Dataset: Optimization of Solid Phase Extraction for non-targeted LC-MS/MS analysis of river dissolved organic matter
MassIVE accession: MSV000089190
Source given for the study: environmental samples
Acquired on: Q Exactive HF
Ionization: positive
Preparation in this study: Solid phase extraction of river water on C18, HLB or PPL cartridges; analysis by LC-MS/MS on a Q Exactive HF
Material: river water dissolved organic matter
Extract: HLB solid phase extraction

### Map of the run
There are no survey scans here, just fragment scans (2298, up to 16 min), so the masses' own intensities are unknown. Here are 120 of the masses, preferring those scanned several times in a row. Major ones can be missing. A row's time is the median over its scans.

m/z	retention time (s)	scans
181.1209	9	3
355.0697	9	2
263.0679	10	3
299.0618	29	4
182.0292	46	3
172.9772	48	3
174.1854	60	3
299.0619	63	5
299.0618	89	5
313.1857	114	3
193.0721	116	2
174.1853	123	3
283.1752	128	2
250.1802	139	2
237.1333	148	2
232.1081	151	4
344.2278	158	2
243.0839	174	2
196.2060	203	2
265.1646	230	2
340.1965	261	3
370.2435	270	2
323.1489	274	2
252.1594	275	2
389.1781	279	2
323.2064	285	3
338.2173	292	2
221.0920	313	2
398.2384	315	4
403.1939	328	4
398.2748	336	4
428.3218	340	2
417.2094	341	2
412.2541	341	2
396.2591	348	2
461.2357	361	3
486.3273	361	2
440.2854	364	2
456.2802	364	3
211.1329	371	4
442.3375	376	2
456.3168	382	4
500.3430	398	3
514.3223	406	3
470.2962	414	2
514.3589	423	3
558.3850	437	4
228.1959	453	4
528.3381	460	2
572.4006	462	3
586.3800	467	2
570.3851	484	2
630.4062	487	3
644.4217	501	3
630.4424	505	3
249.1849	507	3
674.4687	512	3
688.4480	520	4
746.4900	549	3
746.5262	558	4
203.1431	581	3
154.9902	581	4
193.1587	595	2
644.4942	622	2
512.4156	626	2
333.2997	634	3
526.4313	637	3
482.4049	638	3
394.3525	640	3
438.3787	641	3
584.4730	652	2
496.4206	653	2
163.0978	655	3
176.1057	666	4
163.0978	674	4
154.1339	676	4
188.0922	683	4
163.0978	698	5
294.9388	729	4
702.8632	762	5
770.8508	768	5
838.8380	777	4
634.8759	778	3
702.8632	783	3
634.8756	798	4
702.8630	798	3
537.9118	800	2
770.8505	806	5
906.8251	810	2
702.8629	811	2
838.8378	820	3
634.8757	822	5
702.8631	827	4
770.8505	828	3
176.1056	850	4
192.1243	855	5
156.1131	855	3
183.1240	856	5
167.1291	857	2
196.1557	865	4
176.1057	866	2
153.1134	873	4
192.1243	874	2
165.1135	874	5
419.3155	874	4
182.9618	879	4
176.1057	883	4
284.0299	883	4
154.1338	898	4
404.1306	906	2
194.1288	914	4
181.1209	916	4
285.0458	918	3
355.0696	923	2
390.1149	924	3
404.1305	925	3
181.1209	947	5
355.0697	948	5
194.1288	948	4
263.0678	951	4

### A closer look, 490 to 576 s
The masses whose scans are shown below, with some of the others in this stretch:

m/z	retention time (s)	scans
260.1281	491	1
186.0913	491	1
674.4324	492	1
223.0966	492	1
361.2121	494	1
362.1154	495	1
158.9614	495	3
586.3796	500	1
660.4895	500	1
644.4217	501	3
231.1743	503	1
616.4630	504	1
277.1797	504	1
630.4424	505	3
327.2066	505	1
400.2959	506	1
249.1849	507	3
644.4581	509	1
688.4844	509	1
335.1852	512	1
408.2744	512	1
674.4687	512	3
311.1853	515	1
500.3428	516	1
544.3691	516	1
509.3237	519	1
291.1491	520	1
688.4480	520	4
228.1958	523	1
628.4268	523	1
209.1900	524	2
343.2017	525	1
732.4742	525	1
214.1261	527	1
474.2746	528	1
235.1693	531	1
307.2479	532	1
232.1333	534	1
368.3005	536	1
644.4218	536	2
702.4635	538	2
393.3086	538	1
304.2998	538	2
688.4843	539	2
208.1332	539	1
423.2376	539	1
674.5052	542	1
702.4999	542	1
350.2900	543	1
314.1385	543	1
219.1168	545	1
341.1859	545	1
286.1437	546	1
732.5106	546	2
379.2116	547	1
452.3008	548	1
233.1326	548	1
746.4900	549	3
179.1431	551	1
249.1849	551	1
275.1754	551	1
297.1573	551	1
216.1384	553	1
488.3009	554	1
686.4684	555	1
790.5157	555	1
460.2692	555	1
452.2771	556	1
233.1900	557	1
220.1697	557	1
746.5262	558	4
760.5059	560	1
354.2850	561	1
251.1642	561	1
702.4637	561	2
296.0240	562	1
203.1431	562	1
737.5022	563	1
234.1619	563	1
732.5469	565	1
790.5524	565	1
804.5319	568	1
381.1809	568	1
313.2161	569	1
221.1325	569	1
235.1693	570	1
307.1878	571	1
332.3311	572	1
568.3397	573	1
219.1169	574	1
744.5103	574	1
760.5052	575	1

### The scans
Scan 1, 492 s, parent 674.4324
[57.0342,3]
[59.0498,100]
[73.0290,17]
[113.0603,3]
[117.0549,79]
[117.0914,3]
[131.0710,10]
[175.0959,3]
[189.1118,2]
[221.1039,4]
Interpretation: Best ion formula, uncertain: C31H64NO14+. (p = 0.66).
Fragment ions:
  m/z 59.0498 C3H7O+
  m/z 73.0290 C3H5O2+
  m/z 117.0549 C5H9O3+
  m/z 131.0710 C6H11O3+

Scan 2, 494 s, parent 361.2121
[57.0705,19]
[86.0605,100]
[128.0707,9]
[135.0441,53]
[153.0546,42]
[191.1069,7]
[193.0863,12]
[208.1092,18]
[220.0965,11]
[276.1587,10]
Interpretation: Likely formula C20H28N2O4 ([M+H]+, ion C20H29N2O4+). (p = 0.70).
Fragment ions:
  m/z 57.0705 C4H9+
  m/z 86.0605 C4H8NO+
  m/z 128.0707 C6H10NO2+
  m/z 135.0441 C8H7O2+
  m/z 153.0546 C8H9O3+
  m/z 191.1069 C12H15O2+ (loss of C8H14N2O2)
  m/z 193.0863 C11H13O3+ (loss of C9H16N2O)
  m/z 208.1092 C12H16O3+•
  m/z 220.0965 C12H14NO3+ (loss of C8H15NO)

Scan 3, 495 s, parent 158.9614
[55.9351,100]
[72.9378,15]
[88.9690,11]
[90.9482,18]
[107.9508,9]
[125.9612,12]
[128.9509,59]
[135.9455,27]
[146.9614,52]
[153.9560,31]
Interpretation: Reads as salt cluster ion. (p = 0.80)

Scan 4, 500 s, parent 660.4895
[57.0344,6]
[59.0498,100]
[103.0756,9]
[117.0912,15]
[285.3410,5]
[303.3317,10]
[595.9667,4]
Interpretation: Best ion formula, uncertain: C32H70NO12+. (p = 0.66).
Candidates for C32H66O12 [M+NH4]+, with the chance of each:
  CC(O)COC(C)COC(C)COC(C)COC(C)COC(C)COC(C)COC(C)COC(C)COC(C)COCCO (in silico) 0.10
  CCOCC(O)COC(C)COC(C)COC(C)COC(C)COC(C)COC(C)COC(C)COC(C)COC(C)CO 0.08
  CC(CO)OCC(C)OCC(C)OCC(C)OCC(C)OCC(C)OCC(C)OCC(C)OCC(C)OCC(C)OCCO (in silico) 0.04
  none of these 0.78
Fragment ions:
  m/z 57.0344 C3H5O+
  m/z 59.0498 C3H7O+
  m/z 103.0756 C5H11O2+
  m/z 117.0912 C6H13O2+

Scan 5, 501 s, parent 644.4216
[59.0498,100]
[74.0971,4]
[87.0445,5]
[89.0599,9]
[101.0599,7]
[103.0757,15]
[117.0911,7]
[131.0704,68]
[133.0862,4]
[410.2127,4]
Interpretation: Likely formula C30H58O13 ([M+NH4]+, ion C30H62NO13+). (p = 0.88).
Fragment ions:
  m/z 59.0498 C3H7O+
  m/z 87.0445 C4H7O2+
  m/z 89.0599 C4H9O2+
  m/z 101.0599 C5H9O2+
  m/z 103.0757 C5H11O2+
  m/z 117.0911 C6H13O2+
  m/z 131.0704 C6H11O3+
  m/z 133.0862 C6H13O3+

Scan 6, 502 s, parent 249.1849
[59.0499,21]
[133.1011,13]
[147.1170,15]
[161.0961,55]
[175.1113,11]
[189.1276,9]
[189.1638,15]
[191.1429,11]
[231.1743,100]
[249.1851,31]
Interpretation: Likely formula C16H24O2 ([M+H]+, ion C16H25O2+). (p = 0.82).
Fragment ions:
  m/z 59.0499 C3H7O+ (loss of C13H18O)
  m/z 133.1011 C10H13+ (loss of C6H12O2)
  m/z 147.1170 C11H15+ (loss of C5H10O2)
  m/z 161.0961 C11H13O+ (loss of C5H12O)
  m/z 175.1113 C12H15O+ (loss of C4H10O)
  m/z 189.1276 C13H17O+ (loss of C3H8O)
  m/z 189.1638 C14H21+ (loss of C2H4O2)
  m/z 191.1429 C13H19O+ (loss of C3H6O)
  m/z 231.1743 C16H23O+ (loss of H2O)
  m/z 249.1851 C16H25O2+ (precursor)

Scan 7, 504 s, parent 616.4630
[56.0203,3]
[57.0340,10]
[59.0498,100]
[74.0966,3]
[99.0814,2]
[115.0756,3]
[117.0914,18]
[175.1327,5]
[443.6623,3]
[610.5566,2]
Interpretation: [M+NH4]+ of C30H62O11, probably PPG (10), CC(O)COC(C)COC(C)COC(C)COC(C)COC(C)COC(C)COC(C)COC(C)COC(C)CO. (p = 0.81). Likely class: Organooxygen compounds.
Candidates for C30H62O11 [M+NH4]+, with the chance of each:
  PPG (10), CC(O)COC(C)COC(C)COC(C)COC(C)COC(C)COC(C)COC(C)COC(C)COC(C)CO 0.81
  CC(O)COC(C)COC(C)COC(C)COC(C)COCC(C)OCC(C)OCC(C)OCC(C)OCC(C)O 0.06
  none of these 0.13
Fragment ions:
  m/z 57.0340 C3H5O+
  m/z 59.0498 C3H7O+
  m/z 117.0914 C6H13O2+
  m/z 175.1327 C9H19O3+

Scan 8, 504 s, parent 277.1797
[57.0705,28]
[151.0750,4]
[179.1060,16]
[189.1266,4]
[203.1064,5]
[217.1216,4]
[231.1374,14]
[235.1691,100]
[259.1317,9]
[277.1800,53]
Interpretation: Likely formula C17H24O3 ([M+H]+, ion C17H25O3+). (p = 0.79).
Candidates for C17H24O3 [M+H]+, with the chance of each:
  (2,6-ditert-butyl-4-formylphenyl) acetate, CC(=O)Oc1c(C(C)(C)C)cc(C=O)cc1C(C)(C)C 0.20
  (2,4-ditert-butyl-6-formylphenyl) acetate, CC(=O)Oc1c(C=O)cc(C(C)(C)C)cc1C(C)(C)C 0.05
  (3,6-ditert-butyl-2-formylphenyl) acetate, CC(=O)Oc1c(C(C)(C)C)ccc(C(C)(C)C)c1C=O 0.03
  CC(=O)OC=C1C=C(C(C)(C)C)C(=O)C(C(C)(C)C)=C1 0.03
  none of these 0.69
Fragment ions:
  m/z 57.0705 C4H9+
  m/z 179.1060 C11H15O2+ (loss of C6H10O)
  m/z 203.1064 C13H15O2+ (loss of C4H10O)
  m/z 231.1374 C15H19O2+ (loss of C2H6O)
  m/z 235.1691 C15H23O2+ (loss of C2H2O)
  m/z 277.1800 C17H25O3+ (precursor)

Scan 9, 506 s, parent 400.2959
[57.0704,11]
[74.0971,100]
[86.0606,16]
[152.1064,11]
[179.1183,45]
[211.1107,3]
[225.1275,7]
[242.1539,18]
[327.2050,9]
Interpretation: Low-mass fragments fit 86.0606 C4H8NO+, 57.0704 C4H9+.

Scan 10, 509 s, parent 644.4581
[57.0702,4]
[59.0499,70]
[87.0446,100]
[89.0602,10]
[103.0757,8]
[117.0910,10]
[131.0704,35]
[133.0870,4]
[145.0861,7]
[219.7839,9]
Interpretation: Best ion formula, uncertain: C31H66NO12+. (p = 0.66).
Fragment ions:
  m/z 59.0499 C3H7O+
  m/z 87.0446 C4H7O2+
  m/z 89.0602 C4H9O2+
  m/z 103.0757 C5H11O2+
  m/z 117.0910 C6H13O2+
  m/z 131.0704 C6H11O3+
  m/z 145.0861 C7H13O3+

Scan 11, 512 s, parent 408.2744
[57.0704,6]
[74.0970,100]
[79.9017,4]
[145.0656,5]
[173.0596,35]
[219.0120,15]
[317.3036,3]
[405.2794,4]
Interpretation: Ranked ion formulas (unconfirmed): C23H38NO5+, score 0.75. Assuming C23H38NO5+: assigned product ions: 173.0596 C11H9O2+, 145.0656 C10H9O+, 74.0970 C4H12N+, 57.0704 C4H9+.

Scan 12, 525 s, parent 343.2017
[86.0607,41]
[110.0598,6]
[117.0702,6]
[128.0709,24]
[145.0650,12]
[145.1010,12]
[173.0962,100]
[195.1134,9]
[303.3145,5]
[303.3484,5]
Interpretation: Likely formula C20H26N2O3 ([M+H]+, ion C20H27N2O3+). (p = 0.85).
Fragment ions:
  m/z 86.0607 C4H8NO+
  m/z 110.0598 C6H8NO+
  m/z 117.0702 C9H9+
  m/z 128.0709 C6H10NO2+
  m/z 145.0650 C10H9O+ (loss of C10H18N2O2)
  m/z 145.1010 C11H13+ (loss of C9H14N2O3)
  m/z 173.0962 C12H13O+ (loss of C8H14N2O2)
  m/z 195.1134 C10H15N2O2+ (loss of C10H12O)

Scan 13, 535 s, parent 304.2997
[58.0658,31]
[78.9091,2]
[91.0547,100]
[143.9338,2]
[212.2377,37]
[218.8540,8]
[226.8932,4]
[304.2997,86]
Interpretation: Benzododecinium, CCCCCCCCCCCC[N+](C)(C)Cc1ccccc1 or a close isomer (C21H38N, [M]+). (p = 0.97).
Fragment ions:
  m/z 58.0658 C3H8N+
  m/z 91.0547 C7H7+
  m/z 212.2377 C14H30N+ (loss of C7H8)
  m/z 304.2997 C21H38N+ (precursor)

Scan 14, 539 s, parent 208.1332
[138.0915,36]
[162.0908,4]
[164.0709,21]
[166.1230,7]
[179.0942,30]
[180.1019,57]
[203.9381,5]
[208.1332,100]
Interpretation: Composition C12H18NO2+; not identified further. (p = 1.00).
Fragment ions:
  m/z 138.0915 C8H12NO+ (loss of C4H6O)
  m/z 162.0908 C10H12NO+ (loss of C2H6O)
  m/z 164.0709 C9H10NO2+ (loss of C3H8)
  m/z 166.1230 C10H16NO+ (loss of C2H2O)
  m/z 179.0942 C10H13NO2+•
  m/z 180.1019 C10H14NO2+ (loss of C2H4)
  m/z 208.1332 C12H18NO2+ (precursor)

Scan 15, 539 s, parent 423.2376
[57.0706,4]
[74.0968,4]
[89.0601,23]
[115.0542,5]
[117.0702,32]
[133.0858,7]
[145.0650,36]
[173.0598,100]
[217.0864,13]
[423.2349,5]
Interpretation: Best ion formula, uncertain: C23H35O7+. (p = 0.51).
Fragment ions:
  m/z 89.0601 C4H9O2+
  m/z 115.0542 C9H7+
  m/z 117.0702 C9H9+
  m/z 133.0858 C6H13O3+
  m/z 145.0650 C10H9O+
  m/z 173.0598 C11H9O2+
  m/z 217.0864 C13H13O3+
  m/z 423.2349 C23H35O7+ (precursor)

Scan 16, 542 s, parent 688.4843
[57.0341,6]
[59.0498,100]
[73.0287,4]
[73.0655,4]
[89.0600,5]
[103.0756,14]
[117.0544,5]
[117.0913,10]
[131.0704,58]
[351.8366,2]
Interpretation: Likely formula C33H66O13 ([M+NH4]+, ion C33H70NO13+). (p = 0.95). Likely class: Organooxygen compounds.
Candidates for C33H66O13 [M+NH4]+, with the chance of each:
  CC(O)COC(C)COC(C)COC(C)COC(C)COC(C)COC(C)COC(C)COC(C)COC(C)COC(C)C(=O)O (in silico) 0.10
  CC(O)COC(C)COC(C)COC(C)COC(C)COC(C)COC(C)COC(C)COC(C)COC(C)COCCC(=O)O 0.08
  none of these 0.82
Fragment ions:
  m/z 57.0341 C3H5O+
  m/z 59.0498 C3H7O+
  m/z 73.0655 C4H9O+
  m/z 89.0600 C4H9O2+
  m/z 103.0756 C5H11O2+
  m/z 117.0544 C5H9O3+
  m/z 117.0913 C6H13O2+
  m/z 131.0704 C6H11O3+

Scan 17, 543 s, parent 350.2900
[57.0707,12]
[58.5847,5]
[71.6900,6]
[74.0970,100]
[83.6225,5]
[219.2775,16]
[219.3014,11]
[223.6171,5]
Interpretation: Best ion formula, uncertain: C18H40NO5+. (p = 0.79).
Fragment ions:
  m/z 57.0707 C4H9+
  m/z 74.0970 C4H12N+

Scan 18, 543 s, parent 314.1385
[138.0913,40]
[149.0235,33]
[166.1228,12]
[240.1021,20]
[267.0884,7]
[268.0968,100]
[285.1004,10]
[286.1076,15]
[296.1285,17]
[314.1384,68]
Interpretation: Tentative: 2-[4-(Diethylamino)-2-hydroxybenzoyl]benzoic acid (C18H19NO4, [M+H]+), c1cc(N(CC)CC)cc(O)c1C(=O)c1ccccc1C(=O)O, or a close isomer.
Fragment ions:
  m/z 138.0913 C8H12NO+ (loss of C10H8O3)
  m/z 149.0235 C8H5O3+ (loss of C10H15NO)
  m/z 166.1228 C10H16NO+ (loss of C8H4O3)
  m/z 240.1021 C15H14NO2+ (loss of C3H6O2)
  m/z 268.0968 C16H14NO3+ (loss of C2H6O)
  m/z 286.1076 C16H16NO4+ (loss of C2H4)
  m/z 296.1285 C18H18NO3+ (loss of H2O)
  m/z 314.1384 C18H20NO4+ (precursor)

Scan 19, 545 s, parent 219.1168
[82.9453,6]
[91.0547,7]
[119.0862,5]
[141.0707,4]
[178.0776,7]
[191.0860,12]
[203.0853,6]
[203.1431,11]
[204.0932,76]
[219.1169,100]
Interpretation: Composition C17H15+; not identified further. (p = 0.98).
Fragment ions:
  m/z 91.0547 C7H7+ (loss of C10H8)
  m/z 119.0862 C9H11+ (loss of C8H4)
  m/z 141.0707 C11H9+ (loss of C6H6)
  m/z 191.0860 C15H11+ (loss of C2H4)
  m/z 203.0853 C16H11+ (loss of CH4)
  m/z 204.0932 C16H12+•
  m/z 219.1169 C17H15+ (precursor)

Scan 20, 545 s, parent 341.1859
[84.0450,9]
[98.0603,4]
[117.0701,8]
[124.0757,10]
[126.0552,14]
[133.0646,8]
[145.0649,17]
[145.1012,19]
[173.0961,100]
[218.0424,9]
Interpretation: Likely formula C20H24N2O3 ([M+H]+, ion C20H25N2O3+). (p = 0.76).
Fragment ions:
  m/z 84.0450 C4H6NO+
  m/z 117.0701 C9H9+
  m/z 124.0757 C7H10NO+
  m/z 126.0552 C6H8NO2+
  m/z 133.0646 C9H9O+
  m/z 145.0649 C10H9O+ (loss of C10H16N2O2)
  m/z 145.1012 C11H13+ (loss of C9H12N2O3)
  m/z 173.0961 C12H13O+ (loss of C8H12N2O2)

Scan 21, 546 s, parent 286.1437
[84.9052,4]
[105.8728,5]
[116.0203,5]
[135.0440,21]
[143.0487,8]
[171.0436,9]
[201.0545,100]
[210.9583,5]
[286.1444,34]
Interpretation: Composition C17H20NO3+; not identified further. (p = 1.00).
Fragment ions:
  m/z 135.0440 C8H7O2+ (loss of C9H13NO)
  m/z 143.0487 C10H7O+ (loss of C7H13NO2)
  m/z 171.0436 C11H7O2+ (loss of C6H13NO)
  m/z 201.0545 C12H9O3+ (loss of C5H11N)
  m/z 286.1444 C17H20NO3+ (precursor)

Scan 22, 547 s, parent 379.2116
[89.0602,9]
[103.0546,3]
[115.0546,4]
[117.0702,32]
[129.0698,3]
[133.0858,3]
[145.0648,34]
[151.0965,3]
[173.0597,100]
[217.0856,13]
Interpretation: Likely formula C21H30O6 ([M+H]+, ion C21H31O6+). (p = 0.90).
Fragment ions:
  m/z 117.0702 C9H9+
  m/z 145.0648 C10H9O+
  m/z 173.0597 C11H9O2+
  m/z 217.0856 C13H13O3+ (loss of C8H18O3)

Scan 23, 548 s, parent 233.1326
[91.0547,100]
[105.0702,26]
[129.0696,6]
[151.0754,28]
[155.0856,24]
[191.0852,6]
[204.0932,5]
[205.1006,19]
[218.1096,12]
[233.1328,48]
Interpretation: Composition C18H17+; not identified further. (p = 1.00).
Fragment ions:
  m/z 91.0547 C7H7+ (loss of C11H10)
  m/z 105.0702 C8H9+ (loss of C10H8)
  m/z 129.0696 C10H9+ (loss of C8H8)
  m/z 155.0856 C12H11+ (loss of C6H6)
  m/z 191.0852 C15H11+ (loss of C3H6)
  m/z 205.1006 C16H13+ (loss of C2H4)
  m/z 218.1096 C17H14+•
  m/z 233.1328 C18H17+ (precursor)

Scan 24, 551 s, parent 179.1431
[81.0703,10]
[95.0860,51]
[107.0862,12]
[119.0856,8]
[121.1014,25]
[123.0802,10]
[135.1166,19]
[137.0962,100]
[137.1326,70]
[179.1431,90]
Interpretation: Likely formula C12H18O ([M+H]+, ion C12H19O+). (p = 0.74).
Fragment ions:
  m/z 81.0703 C6H9+ (loss of C6H10O)
  m/z 95.0860 C7H11+ (loss of C5H8O)
  m/z 107.0862 C8H11+ (loss of C4H8O)
  m/z 119.0856 C9H11+ (loss of C3H8O)
  m/z 121.1014 C9H13+ (loss of C3H6O)
  m/z 123.0802 C8H11O+ (loss of C4H8)
  m/z 135.1166 C10H15+ (loss of C2H4O)
  m/z 137.0962 C9H13O+ (loss of C3H6)
  m/z 137.1326 C10H17+ (loss of C2H2O)
  m/z 179.1431 C12H19O+ (precursor)

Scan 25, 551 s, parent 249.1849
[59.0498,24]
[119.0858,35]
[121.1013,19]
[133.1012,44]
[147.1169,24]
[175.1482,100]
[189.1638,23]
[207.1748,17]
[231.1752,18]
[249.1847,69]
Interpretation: Composition C16H25O2+; not identified further. (p = 1.00).
Fragment ions:
  m/z 59.0498 C3H7O+ (loss of C13H18O)
  m/z 119.0858 C9H11+ (loss of C7H14O2)
  m/z 121.1013 C9H13+ (loss of C7H12O2)
  m/z 133.1012 C10H13+ (loss of C6H12O2)
  m/z 147.1169 C11H15+ (loss of C5H10O2)
  m/z 175.1482 C13H19+ (loss of C3H6O2)
  m/z 189.1638 C14H21+ (loss of C2H4O2)
  m/z 207.1748 C14H23O+ (loss of C2H2O)
  m/z 231.1752 C16H23O+ (loss of H2O)
  m/z 249.1847 C16H25O2+ (precursor)

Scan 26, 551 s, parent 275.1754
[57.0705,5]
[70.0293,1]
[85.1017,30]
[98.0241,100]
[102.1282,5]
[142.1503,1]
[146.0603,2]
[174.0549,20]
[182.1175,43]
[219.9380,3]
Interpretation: Likely formula C16H22N2O2 ([M+H]+, ion C16H23N2O2+). (p = 0.96).
Fragment ions:
  m/z 57.0705 C4H9+
  m/z 85.1017 C6H13+ (loss of C10H10N2O2)
  m/z 98.0241 C4H4NO2+ (loss of C12H19N)
  m/z 102.1282 C6H16N+ (loss of C10H7NO2)
  m/z 174.0549 C10H8NO2+ (loss of C6H15N)
  m/z 182.1175 C10H16NO2+ (loss of C6H7N)

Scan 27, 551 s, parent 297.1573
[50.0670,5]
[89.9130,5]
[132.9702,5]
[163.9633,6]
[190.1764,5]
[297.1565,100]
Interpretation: Elutes with scan 26, and together they fit one molecule, C16H22N2O2, as [M+H]+ there and [M+Na]+ here. The ion is then C16H22N2NaO2+.

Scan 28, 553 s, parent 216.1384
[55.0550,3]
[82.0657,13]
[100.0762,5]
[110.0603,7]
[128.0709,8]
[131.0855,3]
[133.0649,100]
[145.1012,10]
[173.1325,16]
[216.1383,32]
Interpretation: Likely formula C14H17NO ([M+H]+, ion C14H18NO+). (p = 0.91).
Fragment ions:
  m/z 82.0657 C5H8N+ (loss of C9H10O)
  m/z 100.0762 C5H10NO+ (loss of C9H8)
  m/z 110.0603 C6H8NO+ (loss of C8H10)
  m/z 133.0649 C9H9O+ (loss of C5H9N)
  m/z 145.1012 C11H13+ (loss of C3H5NO)
  m/z 173.1325 C13H17+ (loss of HNCO)
  m/z 216.1383 C14H18NO+ (precursor)

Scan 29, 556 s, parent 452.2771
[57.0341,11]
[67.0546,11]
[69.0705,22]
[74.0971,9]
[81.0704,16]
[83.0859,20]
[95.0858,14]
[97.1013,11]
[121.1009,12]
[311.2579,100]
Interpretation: [M+H]+ of LPE 16:1, C21H42NO7P (rule-based lipid annotation). Double-bond position and branching are not determined.
Fragment ions:
  m/z 57.0341 C3H5O+
  m/z 67.0546 C5H7+
  m/z 69.0705 C5H9+
  m/z 74.0971 C4H12N+
  m/z 81.0704 C6H9+
  m/z 83.0859 C6H11+
  m/z 95.0858 C7H11+
  m/z 97.1013 C7H13+
  m/z 121.1009 C9H13+
  m/z 311.2579 C19H35O3+ (loss of C2H8NO4P)

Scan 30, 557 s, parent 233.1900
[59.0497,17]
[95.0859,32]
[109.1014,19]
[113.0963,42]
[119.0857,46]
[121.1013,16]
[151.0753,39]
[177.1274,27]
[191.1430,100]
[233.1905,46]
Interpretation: Composition C16H25O+; not identified further. (p = 1.00).
Fragment ions:
  m/z 59.0497 C3H7O+ (loss of C13H18)
  m/z 95.0859 C7H11+ (loss of C9H14O)
  m/z 109.1014 C8H13+ (loss of C8H12O)
  m/z 113.0963 C7H13O+ (loss of C9H12)
  m/z 119.0857 C9H11+ (loss of C7H14O)
  m/z 121.1013 C9H13+ (loss of C7H12O)
  m/z 177.1274 C12H17O+ (loss of C4H8)
  m/z 191.1430 C13H19O+ (loss of C3H6)
  m/z 233.1905 C16H25O+ (precursor)

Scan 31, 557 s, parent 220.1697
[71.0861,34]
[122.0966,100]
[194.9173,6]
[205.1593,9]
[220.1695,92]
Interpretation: Likely formula C14H21NO ([M+H]+, ion C14H22NO+). (p = 0.94).
Candidates for C14H21NO [M+H]+, with the chance of each:
  N-(3,5-dimethylphenyl)-2-ethylbutanamide, CCC(CC)C(=O)Nc1cc(C)cc(C)c1 0.08
  N-(2,6-dimethylphenyl)-2,3-dimethylbutanamide, Cc1cccc(C)c1NC(=O)C(C)C(C)C 0.04
  none of these 0.88
Fragment ions:
  m/z 71.0861 C5H11+ (loss of C9H11NO)
  m/z 122.0966 C8H12N+ (loss of C6H10O)
  m/z 220.1695 C14H22NO+ (precursor)

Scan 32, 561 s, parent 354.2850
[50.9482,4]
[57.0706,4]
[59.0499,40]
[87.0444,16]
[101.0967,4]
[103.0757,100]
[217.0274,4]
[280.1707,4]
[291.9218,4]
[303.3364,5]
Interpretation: Likely formula C17H36O6 ([M+NH4]+, ion C17H40NO6+). (p = 0.93).
Candidates for C17H36O6 [M+NH4]+, with the chance of each:
  CCCCOCCOCCOCOCCOCCOCCCC 0.42
  none of these 0.58
Fragment ions:
  m/z 57.0706 C4H9+
  m/z 59.0499 C3H7O+
  m/z 87.0444 C4H7O2+
  m/z 101.0967 C6H13O+
  m/z 103.0757 C5H11O2+

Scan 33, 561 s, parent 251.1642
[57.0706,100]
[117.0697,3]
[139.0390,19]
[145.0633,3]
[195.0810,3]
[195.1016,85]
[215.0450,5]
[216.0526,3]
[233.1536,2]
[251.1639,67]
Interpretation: [M+H]+ of 3,5-Di-Tert-Butyl-4-Hydroxybenzoic Acid (C15H22O3); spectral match. CC(C)(C)c1cc(C(=O)O)cc(C(C)(C)C)c1O Isomers are not excluded.
Fragment ions:
  m/z 57.0706 C4H9+ (loss of C11H14O3)
  m/z 139.0390 C7H7O3+ (loss of C8H16)
  m/z 195.1016 C11H15O3+ (loss of C4H8)
  m/z 233.1536 C15H21O2+ (loss of H2O)
  m/z 251.1639 C15H23O3+ (precursor)

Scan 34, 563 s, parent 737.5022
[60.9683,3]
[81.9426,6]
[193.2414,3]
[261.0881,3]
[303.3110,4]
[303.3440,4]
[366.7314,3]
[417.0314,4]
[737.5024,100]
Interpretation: Composition C36H74NaO13+; not identified further. Another ion of the same compound would help confirm this.

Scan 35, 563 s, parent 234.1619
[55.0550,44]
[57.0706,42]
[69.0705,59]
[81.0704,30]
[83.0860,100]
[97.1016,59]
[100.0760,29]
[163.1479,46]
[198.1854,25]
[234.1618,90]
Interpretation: Best ion formula, uncertain: C12H25ClNO+. (p = 0.54).
Candidates for C12H24ClNO [M+H]+, with the chance of each:
  12-chlorododecanamide, NC(=O)CCCCCCCCCCCCl 0.37
  none of these 0.63
Fragment ions:
  m/z 55.0550 C4H7+ (loss of C8H18ClNO)
  m/z 57.0706 C4H9+ (loss of C8H16ClNO)
  m/z 69.0705 C5H9+ (loss of C7H16ClNO)
  m/z 81.0704 C6H9+
  m/z 83.0860 C6H11+ (loss of C6H14ClNO)
  m/z 97.1016 C7H13+ (loss of C5H12ClNO)
  m/z 100.0760 C5H10NO+ (loss of C7H15Cl)
  m/z 198.1854 C12H24NO+ (loss of HCl)
  m/z 234.1618 C12H25ClNO+ (precursor)

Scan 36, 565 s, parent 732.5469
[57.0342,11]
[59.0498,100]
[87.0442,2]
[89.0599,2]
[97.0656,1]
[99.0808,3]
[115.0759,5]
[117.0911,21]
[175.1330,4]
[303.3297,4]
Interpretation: [M+NH4]+ of C36H74O13: PPG (12), CC(O)COC(C)COC(C)COC(C)COC(C)COC(C)COC(C)COC(C)COC(C)COC(C)COC(C)COC(C)CO. (p = 0.94). Likely class: Organooxygen compounds.
Candidates for C36H74O13 [M+NH4]+, with the chance of each:
  PPG (12), CC(O)COC(C)COC(C)COC(C)COC(C)COC(C)COC(C)COC(C)COC(C)COC(C)COC(C)COC(C)CO 0.94
  none of these 0.06
Fragment ions:
  m/z 57.0342 C3H5O+
  m/z 59.0498 C3H7O+
  m/z 115.0759 C6H11O2+
  m/z 117.0911 C6H13O2+
  m/z 175.1330 C9H19O3+

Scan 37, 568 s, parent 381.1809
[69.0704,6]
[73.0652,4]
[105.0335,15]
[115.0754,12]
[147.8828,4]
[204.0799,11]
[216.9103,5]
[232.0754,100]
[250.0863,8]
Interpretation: Likely formula C22H21NO4 ([M+NH4]+, ion C22H25N2O4+). (p = 0.98).
Candidates for C22H21NO4 [M+NH4]+, with the chance of each:
  CCC(COC(=O)C(C#N)=C(c1ccccc1)c1ccccc1)CC(=O)O 0.35
  N#CC(C(=O)OCCCCCC(=O)O)=C(c1ccccc1)c1ccccc1 (in silico) 0.13
  none of these 0.52
Fragment ions:
  m/z 69.0704 C5H9+
  m/z 73.0652 C4H9O+
  m/z 105.0335 C7H5O+
  m/z 115.0754 C6H11O2+
  m/z 232.0754 C16H10NO+ (loss of C6H15NO3)
  m/z 250.0863 C16H12NO2+ (loss of C6H13NO2)

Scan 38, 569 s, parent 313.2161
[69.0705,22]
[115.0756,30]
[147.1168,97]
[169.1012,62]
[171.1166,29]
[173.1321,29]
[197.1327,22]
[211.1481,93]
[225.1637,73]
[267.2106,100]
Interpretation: Composition C21H29O2+; not identified further. (p = 1.00).
Fragment ions:
  m/z 69.0705 C5H9+
  m/z 115.0756 C6H11O2+ (loss of C15H18)
  m/z 147.1168 C11H15+ (loss of C10H14O2)
  m/z 169.1012 C13H13+ (loss of C8H16O2)
  m/z 171.1166 C13H15+ (loss of C8H14O2)
  m/z 173.1321 C13H17+ (loss of C8H12O2)
  m/z 197.1327 C15H17+ (loss of C6H12O2)
  m/z 211.1481 C16H19+ (loss of C5H10O2)
  m/z 225.1637 C17H21+ (loss of C4H8O2)
  m/z 267.2106 C20H27+ (loss of CH2O2)

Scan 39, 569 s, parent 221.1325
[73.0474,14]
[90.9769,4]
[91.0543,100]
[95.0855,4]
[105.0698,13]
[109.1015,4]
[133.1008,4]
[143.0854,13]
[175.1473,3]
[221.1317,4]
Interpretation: Composition C17H17+; not identified further. (p = 1.00).
Fragment ions:
  m/z 91.0543 C7H7+ (loss of C10H10)
  m/z 95.0855 C7H11+ (loss of C10H6)
  m/z 105.0698 C8H9+ (loss of C9H8)
  m/z 143.0854 C11H11+ (loss of C6H6)
  m/z 221.1317 C17H17+ (precursor)

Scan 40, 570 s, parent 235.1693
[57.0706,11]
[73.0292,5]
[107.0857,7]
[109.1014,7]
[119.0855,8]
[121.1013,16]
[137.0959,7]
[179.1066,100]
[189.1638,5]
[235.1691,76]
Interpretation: Composition C15H23O2+; not identified further. (p = 1.00).
Fragment ions:
  m/z 57.0706 C4H9+ (loss of C11H14O2)
  m/z 73.0292 C3H5O2+ (loss of C12H18)
  m/z 107.0857 C8H11+ (loss of C7H12O2)
  m/z 109.1014 C8H13+ (loss of C7H10O2)
  m/z 119.0855 C9H11+ (loss of C6H12O2)
  m/z 121.1013 C9H13+ (loss of C6H10O2)
  m/z 137.0959 C9H13O+ (loss of C6H10O)
  m/z 179.1066 C11H15O2+ (loss of C4H8)
  m/z 189.1638 C14H21+ (loss of CH2O2)
  m/z 235.1691 C15H23O2+ (precursor)

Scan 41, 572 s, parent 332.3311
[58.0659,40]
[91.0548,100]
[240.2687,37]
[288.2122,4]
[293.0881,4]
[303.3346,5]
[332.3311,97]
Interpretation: Benzyl-dimethyl-tetradecylammonium, CCCCCCCCCCCCCC[N+](C)(C)Cc1ccccc1 or a close isomer (C23H42N, [M]+). (p = 0.96).
Fragment ions:
  m/z 58.0659 C3H8N+
  m/z 91.0548 C7H7+
  m/z 240.2687 C16H34N+ (loss of C7H8)
  m/z 332.3311 C23H42N+ (precursor)

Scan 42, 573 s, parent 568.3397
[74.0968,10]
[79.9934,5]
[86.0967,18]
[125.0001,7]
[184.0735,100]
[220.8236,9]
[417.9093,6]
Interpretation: Tentatively the lipid LPC 22:6 (C30H50NO7P, [M+H]+). (p = 0.53).
Fragment ions:
  m/z 74.0968 C4H12N+
  m/z 86.0967 C5H12N+
  m/z 125.0001 C2H6O4P+
  m/z 184.0735 C5H15NO4P+

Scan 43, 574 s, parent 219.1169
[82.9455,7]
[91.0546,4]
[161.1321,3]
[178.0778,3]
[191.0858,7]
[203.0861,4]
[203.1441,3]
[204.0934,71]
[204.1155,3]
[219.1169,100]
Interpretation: Composition C17H15+; not identified further. (p = 0.98).
Fragment ions:
  m/z 91.0546 C7H7+ (loss of C10H8)
  m/z 191.0858 C15H11+ (loss of C2H4)
  m/z 203.0861 C16H11+ (loss of CH4)
  m/z 204.0934 C16H12+•
  m/z 219.1169 C17H15+ (precursor)

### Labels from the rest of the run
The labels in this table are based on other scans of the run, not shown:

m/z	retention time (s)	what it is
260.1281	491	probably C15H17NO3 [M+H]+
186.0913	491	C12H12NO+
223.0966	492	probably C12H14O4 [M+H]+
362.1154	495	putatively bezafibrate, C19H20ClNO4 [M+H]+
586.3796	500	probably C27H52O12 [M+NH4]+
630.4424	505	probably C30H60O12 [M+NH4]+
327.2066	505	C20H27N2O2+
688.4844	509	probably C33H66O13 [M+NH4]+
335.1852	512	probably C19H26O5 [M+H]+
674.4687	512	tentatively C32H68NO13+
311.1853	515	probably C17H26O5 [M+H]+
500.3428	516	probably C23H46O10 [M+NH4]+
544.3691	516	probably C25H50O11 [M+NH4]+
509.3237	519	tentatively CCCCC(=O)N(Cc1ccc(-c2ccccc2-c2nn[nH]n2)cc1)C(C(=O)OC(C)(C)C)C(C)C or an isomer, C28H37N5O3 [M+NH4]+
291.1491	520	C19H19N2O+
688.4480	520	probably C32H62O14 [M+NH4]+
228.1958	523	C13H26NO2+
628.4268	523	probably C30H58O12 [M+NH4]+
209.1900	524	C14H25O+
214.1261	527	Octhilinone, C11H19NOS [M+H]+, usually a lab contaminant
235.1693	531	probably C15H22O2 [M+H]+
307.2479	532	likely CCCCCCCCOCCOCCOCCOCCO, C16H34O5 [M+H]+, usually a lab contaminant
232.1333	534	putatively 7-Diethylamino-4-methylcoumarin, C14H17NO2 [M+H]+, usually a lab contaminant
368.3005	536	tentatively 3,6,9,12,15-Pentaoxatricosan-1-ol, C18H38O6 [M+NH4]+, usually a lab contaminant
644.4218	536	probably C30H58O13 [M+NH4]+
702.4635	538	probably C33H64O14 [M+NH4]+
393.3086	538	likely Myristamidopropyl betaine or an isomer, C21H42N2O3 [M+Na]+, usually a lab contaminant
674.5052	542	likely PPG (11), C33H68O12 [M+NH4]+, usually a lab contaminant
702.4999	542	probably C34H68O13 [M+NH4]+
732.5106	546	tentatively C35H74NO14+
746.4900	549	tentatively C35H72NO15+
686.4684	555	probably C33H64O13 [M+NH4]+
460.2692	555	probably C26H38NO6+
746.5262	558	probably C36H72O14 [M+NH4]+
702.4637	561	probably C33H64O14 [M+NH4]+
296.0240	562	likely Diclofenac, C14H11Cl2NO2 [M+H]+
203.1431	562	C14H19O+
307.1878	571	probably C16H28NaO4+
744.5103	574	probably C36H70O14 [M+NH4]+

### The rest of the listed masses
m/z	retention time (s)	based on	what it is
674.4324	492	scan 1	tentatively C31H64NO14+
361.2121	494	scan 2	probably C20H28N2O4 [M+H]+
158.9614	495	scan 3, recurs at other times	probably a salt cluster ion (perhaps background, or a peak's tail)
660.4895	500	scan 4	tentatively C32H70NO12+
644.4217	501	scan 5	probably C30H58O13 [M+NH4]+
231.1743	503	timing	probably [M+H-H2O]+ of the molecule that gives 249.1849 (C16H24O2)
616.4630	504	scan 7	likely PPG (10), C30H62O11 [M+NH4]+, usually a lab contaminant
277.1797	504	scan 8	probably C17H24O3 [M+H]+
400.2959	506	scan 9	no label
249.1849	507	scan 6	probably C16H24O2 [M+H]+
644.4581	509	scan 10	tentatively C31H66NO12+
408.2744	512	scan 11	no label
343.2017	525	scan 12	probably C20H26N2O3 [M+H]+
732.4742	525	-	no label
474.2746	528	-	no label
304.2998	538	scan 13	Benzododecinium or an isomer, C21H38N [M]+, usually a lab contaminant
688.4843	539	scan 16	probably C33H66O13 [M+NH4]+
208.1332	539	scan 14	C12H18NO2+
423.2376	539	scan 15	tentatively C23H35O7+
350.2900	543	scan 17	tentatively C18H40NO5+
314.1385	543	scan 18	tentatively 2-[4-(Diethylamino)-2-hydroxybenzoyl]benzoic acid or an isomer, C18H19NO4 [M+H]+, usually a lab contaminant
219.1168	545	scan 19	C17H15+
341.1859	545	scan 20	probably C20H24N2O3 [M+H]+
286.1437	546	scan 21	C17H20NO3+
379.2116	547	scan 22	probably C21H30O6 [M+H]+
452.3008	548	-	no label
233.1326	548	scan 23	C18H17+
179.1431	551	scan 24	probably C12H18O [M+H]+
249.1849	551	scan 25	C16H25O2+
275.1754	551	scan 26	probably C16H22N2O2 [M+H]+
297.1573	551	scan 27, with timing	probably [M+Na]+ of the molecule that gives 275.1754 (C16H22N2O2)
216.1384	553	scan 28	probably C14H17NO [M+H]+
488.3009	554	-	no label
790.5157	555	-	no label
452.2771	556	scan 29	LPE 16:1, C21H42NO7P [M+H]+
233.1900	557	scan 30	C16H25O+
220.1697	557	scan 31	probably C14H21NO [M+H]+
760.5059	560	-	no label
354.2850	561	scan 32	probably C17H36O6 [M+NH4]+
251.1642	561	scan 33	putatively 3,5-Di-Tert-Butyl-4-Hydroxybenzoic Acid, C15H22O3 [M+H]+, usually a lab contaminant
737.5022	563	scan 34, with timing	probably [M+Na]+ of the molecule that gives 732.5469 (PPG (12)), usually a lab contaminant
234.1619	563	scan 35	tentatively C12H25ClNO+
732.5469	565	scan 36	PPG (12), C36H74O13 [M+NH4]+, usually a lab contaminant
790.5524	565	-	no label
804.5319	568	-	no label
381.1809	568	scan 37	probably C22H21NO4 [M+NH4]+
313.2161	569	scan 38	C21H29O2+
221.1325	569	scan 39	C17H17+
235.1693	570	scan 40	C15H23O2+
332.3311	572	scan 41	Benzyl-dimethyl-tetradecylammonium or an isomer, C23H42N [M]+, usually a lab contaminant
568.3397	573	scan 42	tentatively LPC 22:6, C30H50NO7P [M+H]+
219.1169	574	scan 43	C17H15+
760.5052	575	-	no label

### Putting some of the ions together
- At 507 s, 2 masses probably come from one molecule, C16H24O2: 249.1849 [M+H]+ and 231.1743 [M+H-H2O]+.
- At 551 s, 2 masses probably come from one molecule, C16H22N2O2: 275.1754 [M+H]+ and 297.1573 [M+Na]+.
- At 565 s, 2 masses probably come from one molecule, PPG (12) (C36H74O13), usually a lab contaminant: 732.5469 [M+NH4]+ and 737.5022 [M+Na]+.